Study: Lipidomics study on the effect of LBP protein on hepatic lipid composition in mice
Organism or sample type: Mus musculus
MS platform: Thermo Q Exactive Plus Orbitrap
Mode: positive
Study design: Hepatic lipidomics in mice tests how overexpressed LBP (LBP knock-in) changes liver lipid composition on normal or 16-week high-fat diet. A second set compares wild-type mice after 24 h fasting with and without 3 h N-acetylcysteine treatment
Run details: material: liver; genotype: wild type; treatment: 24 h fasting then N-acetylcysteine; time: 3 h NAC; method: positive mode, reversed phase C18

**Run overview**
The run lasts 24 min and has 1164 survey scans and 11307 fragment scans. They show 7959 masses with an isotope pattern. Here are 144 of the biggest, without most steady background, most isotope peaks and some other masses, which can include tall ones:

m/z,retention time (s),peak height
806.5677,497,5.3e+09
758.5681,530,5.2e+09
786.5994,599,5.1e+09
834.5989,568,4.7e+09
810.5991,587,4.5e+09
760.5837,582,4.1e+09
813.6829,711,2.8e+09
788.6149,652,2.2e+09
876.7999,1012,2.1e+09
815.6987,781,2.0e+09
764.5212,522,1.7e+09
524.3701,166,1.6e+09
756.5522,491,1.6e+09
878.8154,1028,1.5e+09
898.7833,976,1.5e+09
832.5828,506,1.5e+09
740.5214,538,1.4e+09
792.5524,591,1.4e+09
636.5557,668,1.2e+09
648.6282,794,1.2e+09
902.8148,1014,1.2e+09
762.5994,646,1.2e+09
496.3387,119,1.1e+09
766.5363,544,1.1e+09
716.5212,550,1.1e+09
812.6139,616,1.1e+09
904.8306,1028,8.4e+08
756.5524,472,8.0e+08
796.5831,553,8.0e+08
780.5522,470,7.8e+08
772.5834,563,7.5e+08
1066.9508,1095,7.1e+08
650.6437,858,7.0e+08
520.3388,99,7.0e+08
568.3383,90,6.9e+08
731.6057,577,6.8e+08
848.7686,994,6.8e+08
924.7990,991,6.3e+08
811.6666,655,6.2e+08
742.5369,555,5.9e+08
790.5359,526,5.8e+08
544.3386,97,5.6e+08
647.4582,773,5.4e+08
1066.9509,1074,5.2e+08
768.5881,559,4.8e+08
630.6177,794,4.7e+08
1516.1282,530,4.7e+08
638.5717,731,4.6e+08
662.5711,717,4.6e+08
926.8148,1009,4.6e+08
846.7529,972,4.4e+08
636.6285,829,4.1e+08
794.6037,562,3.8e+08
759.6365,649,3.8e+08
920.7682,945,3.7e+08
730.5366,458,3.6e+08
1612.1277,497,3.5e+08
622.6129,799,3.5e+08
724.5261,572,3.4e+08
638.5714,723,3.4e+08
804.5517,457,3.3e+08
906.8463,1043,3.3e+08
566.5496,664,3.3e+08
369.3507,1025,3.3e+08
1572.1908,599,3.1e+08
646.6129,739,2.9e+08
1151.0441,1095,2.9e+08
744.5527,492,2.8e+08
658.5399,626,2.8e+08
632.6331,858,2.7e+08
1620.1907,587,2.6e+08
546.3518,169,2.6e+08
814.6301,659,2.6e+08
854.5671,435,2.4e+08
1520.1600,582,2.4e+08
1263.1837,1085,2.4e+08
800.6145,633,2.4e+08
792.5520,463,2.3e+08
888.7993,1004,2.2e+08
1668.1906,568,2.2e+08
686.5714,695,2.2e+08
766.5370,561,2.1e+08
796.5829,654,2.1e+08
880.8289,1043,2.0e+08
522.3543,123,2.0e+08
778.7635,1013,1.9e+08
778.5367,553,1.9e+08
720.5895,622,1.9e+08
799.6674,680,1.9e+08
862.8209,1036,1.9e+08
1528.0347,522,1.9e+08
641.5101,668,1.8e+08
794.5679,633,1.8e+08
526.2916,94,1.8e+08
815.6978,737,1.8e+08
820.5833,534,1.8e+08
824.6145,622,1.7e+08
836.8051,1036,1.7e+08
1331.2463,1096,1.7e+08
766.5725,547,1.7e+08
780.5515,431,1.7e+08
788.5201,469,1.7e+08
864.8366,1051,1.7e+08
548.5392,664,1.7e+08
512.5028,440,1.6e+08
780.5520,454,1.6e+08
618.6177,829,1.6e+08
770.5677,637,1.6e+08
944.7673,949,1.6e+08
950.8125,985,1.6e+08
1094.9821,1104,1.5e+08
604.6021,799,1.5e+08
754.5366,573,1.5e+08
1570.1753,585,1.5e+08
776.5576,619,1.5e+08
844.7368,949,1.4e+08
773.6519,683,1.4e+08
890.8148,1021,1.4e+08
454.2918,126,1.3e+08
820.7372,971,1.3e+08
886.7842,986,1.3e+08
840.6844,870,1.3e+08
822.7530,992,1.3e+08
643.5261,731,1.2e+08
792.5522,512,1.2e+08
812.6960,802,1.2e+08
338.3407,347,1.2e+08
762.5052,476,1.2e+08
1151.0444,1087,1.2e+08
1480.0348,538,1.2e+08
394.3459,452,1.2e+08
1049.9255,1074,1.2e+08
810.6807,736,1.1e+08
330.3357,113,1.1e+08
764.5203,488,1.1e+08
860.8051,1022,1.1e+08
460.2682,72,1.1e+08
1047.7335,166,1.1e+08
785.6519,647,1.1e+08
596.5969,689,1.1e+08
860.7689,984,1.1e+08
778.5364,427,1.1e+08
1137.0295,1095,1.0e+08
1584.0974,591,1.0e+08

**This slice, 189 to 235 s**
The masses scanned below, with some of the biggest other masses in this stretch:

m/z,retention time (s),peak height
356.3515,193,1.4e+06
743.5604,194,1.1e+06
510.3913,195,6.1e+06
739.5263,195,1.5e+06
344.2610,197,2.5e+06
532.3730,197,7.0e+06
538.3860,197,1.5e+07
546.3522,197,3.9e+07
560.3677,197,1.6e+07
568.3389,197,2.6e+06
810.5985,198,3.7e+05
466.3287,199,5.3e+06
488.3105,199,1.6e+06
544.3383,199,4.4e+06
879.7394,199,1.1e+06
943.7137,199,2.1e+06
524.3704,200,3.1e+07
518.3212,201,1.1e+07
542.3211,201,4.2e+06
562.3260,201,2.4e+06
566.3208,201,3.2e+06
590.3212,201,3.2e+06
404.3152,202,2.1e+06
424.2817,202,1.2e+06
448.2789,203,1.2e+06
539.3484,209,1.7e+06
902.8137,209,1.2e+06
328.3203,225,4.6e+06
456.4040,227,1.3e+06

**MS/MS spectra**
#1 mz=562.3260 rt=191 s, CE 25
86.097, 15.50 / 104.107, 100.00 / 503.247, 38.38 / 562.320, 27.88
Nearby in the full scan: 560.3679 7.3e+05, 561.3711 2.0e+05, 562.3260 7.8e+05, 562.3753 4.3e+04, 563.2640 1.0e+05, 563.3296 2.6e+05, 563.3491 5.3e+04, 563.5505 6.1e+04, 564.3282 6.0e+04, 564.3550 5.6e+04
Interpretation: Likely the lipid LPC 18:0 (C26H54NO7P, [M+K]+). This ion alone may not settle the call.

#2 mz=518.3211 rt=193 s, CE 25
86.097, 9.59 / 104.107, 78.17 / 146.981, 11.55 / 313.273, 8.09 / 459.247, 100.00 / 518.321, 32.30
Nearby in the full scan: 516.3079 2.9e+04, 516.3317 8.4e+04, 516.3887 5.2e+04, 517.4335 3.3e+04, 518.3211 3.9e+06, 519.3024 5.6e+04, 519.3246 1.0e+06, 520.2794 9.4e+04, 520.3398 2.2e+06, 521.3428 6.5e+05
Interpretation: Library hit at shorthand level: LPC 16:0 | C24H50NO7P | [M+Na]+. Belongs to lysophosphatidylcholine.

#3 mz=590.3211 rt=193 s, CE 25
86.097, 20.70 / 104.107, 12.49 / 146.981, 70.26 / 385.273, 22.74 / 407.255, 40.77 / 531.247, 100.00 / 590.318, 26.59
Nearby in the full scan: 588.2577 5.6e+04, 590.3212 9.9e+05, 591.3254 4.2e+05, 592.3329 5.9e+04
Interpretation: Fragments: 531.247 C27H41NaO7P+, 146.981 C2H5NaO4P+, 104.107 C5H14NO+, 86.097 C5H12N+. Likely the lipid LPC 22:6 (C30H50NO7P, [M+Na]+).

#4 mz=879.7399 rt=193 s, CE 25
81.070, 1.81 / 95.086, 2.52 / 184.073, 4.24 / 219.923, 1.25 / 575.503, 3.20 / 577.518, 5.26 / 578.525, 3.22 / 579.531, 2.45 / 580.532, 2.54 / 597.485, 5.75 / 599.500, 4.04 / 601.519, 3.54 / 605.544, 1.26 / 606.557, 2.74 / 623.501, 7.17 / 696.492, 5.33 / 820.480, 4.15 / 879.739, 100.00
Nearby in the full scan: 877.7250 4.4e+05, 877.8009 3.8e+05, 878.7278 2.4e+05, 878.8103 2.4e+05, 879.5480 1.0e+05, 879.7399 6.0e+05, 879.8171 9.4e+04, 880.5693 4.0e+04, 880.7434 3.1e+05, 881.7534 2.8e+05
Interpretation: Small ions: 95.086 C7H11+, 81.070 C6H9+.

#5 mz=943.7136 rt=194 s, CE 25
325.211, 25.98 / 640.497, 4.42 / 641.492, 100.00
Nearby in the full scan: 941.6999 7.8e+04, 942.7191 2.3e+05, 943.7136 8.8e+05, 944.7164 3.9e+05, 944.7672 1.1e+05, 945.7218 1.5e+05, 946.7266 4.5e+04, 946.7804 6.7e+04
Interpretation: Ion formula probably C57H101KNaO6+. This ion alone may not settle the call.

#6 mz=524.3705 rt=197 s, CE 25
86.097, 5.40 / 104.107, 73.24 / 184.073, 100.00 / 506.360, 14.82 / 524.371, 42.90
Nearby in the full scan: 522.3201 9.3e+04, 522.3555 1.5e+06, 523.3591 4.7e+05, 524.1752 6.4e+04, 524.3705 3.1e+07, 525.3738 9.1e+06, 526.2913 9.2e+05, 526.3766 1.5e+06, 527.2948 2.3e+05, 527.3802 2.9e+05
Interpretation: Assigned product ions: 184.073 C5H15NO4P+, 104.107 C5H14NO+. Lipid: LPC 18:0 (C26H54NO7P, [M+H]+).

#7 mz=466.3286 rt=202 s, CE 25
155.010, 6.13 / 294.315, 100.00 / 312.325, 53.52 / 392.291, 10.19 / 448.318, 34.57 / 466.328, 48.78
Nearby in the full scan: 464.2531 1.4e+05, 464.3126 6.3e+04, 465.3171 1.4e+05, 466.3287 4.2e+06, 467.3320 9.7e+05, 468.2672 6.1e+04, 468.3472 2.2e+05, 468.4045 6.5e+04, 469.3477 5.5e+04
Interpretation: C23H49NO6P+; most likely C23H48NO6P as [M+H]+. No structure assigned. Likely class: Glycerophospholipids.

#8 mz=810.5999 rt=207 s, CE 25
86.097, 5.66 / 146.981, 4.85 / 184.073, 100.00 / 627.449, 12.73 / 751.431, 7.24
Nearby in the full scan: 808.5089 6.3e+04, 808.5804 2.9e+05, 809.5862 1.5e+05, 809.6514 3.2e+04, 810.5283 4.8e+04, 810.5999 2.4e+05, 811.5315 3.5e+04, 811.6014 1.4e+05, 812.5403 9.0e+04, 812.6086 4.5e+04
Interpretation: Lipid PC 38:4 (C46H84NO8P, [M+H]+); chains and positions are not fixed. This scan alone may not settle the call.

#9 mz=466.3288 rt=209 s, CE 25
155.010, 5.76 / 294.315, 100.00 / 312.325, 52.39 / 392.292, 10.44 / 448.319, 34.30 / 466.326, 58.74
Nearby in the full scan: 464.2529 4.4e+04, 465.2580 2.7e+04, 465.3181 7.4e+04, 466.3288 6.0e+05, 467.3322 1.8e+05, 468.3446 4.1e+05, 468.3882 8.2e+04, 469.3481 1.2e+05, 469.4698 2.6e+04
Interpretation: Losses: C3H6O2 (methyl acetate or propionic acid) to 392.292. LPE O-18:1, C23H48NO6P, [M+H]+ (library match). Belongs to ether lysophosphatidylethanolamine.

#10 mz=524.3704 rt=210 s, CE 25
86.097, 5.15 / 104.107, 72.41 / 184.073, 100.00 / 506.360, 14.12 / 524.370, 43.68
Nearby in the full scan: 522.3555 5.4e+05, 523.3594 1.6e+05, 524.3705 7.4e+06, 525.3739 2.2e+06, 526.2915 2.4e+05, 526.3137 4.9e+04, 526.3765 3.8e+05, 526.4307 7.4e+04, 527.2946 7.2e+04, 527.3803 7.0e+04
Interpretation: lysophosphatidylcholine; LPC 18:0; C26H54NO7P; [M+H]+.

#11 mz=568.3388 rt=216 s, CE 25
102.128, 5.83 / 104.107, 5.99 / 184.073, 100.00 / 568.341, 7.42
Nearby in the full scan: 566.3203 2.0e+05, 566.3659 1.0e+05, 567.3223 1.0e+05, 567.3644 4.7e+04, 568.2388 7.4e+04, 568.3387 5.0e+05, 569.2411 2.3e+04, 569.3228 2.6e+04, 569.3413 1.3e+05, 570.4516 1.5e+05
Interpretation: This mass peaks at the same time as that of scan 3, and the two masses fit one molecule, C30H50NO7P, as [M+Na]+ there and [M+H]+ here. Fragments are those of a lysophosphatidylcholine. Mass fits LPC 22:6, C30H50NO7P, as [M+H]+.

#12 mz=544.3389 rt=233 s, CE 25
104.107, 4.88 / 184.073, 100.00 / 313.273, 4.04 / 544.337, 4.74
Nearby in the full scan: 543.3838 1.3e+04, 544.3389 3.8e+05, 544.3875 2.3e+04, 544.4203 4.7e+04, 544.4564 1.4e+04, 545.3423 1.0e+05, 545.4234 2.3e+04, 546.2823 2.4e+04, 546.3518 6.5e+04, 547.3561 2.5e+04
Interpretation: lysophosphatidylcholine; LPC 20:4; C28H50NO7P; [M+H]+. The chain is known only by its carbons and double bonds.

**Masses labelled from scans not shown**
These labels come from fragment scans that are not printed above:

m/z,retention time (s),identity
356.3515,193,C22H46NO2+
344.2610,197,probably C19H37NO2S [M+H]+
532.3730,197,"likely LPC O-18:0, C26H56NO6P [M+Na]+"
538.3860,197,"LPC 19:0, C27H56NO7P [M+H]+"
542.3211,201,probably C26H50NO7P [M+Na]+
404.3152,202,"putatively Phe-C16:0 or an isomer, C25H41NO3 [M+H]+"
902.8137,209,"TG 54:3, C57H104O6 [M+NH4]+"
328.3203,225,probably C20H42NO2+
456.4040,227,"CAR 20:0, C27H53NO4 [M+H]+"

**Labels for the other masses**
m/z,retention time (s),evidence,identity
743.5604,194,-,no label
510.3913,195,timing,probably [M+H]+ of the molecule that gives 532.3730 (likely LPC O-18:0)
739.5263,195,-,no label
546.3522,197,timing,probably [M+Na]+ of the molecule that gives 562.3260 (likely LPC 18:0)
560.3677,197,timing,probably [M+Na]+ of the molecule that gives 538.3860 (LPC 19:0)
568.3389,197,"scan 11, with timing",probably [M+H]+ of the molecule that gives 590.3212 (likely LPC 22:6)
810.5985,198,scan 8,"likely PC 38:4, C46H84NO8P [M+H]+"
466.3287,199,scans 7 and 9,"putatively LPE O-18:1, C23H48NO6P [M+H]+"
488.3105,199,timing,probably [M+Na]+ of the molecule that gives 466.3287 (putatively LPE O-18:1)
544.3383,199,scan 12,"LPC 20:4, C28H50NO7P [M+H]+"
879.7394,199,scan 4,no label
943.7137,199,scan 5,tentatively C57H101KNaO6+
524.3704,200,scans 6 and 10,"LPC 18:0, C26H54NO7P [M+H]+"
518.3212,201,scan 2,"putatively LPC 16:0, C24H50NO7P [M+Na]+"
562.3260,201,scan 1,"likely LPC 18:0, C26H54NO7P [M+K]+"
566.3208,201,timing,probably [M+Na]+ of the molecule that gives 544.3383 (LPC 20:4)
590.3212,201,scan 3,"likely LPC 22:6, C30H50NO7P [M+Na]+"
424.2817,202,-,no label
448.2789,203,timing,probably [M+2Na-H]+ of the molecule that gives 404.3152 (putatively Phe-C16:0 or an isomer)
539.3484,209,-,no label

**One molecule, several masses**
- At 197 s, 2 masses probably come from one molecule, LPC 19:0 (C27H56NO7P): 538.3860 [M+H]+ and 560.3677 [M+Na]+.
- At 197 s, 2 masses probably come from one molecule, likely LPC O-18:0 (C26H56NO6P): 532.3730 [M+Na]+ and 510.3913 [M+H]+.
- At 199 s, 2 masses probably come from one molecule, putatively LPE O-18:1 (C23H48NO6P): 466.3287 [M+H]+ and 488.3105 [M+Na]+.
- At 199 s, 2 masses probably come from one molecule, LPC 20:4 (C28H50NO7P): 544.3383 [M+H]+ and 566.3208 [M+Na]+.
- At 201 s, 2 masses probably come from one molecule, likely LPC 22:6 (C30H50NO7P): 590.3212 [M+Na]+ and 568.3389 [M+H]+.
- At 201 s, 2 masses probably come from one molecule, likely LPC 18:0 (C26H54NO7P): 562.3260 [M+K]+ and 546.3522 [M+Na]+.
- At 202 s, 2 masses probably come from one molecule, putatively Phe-C16:0 or an isomer (C25H41NO3): 404.3152 [M+H]+ and 448.2789 [M+2Na-H]+.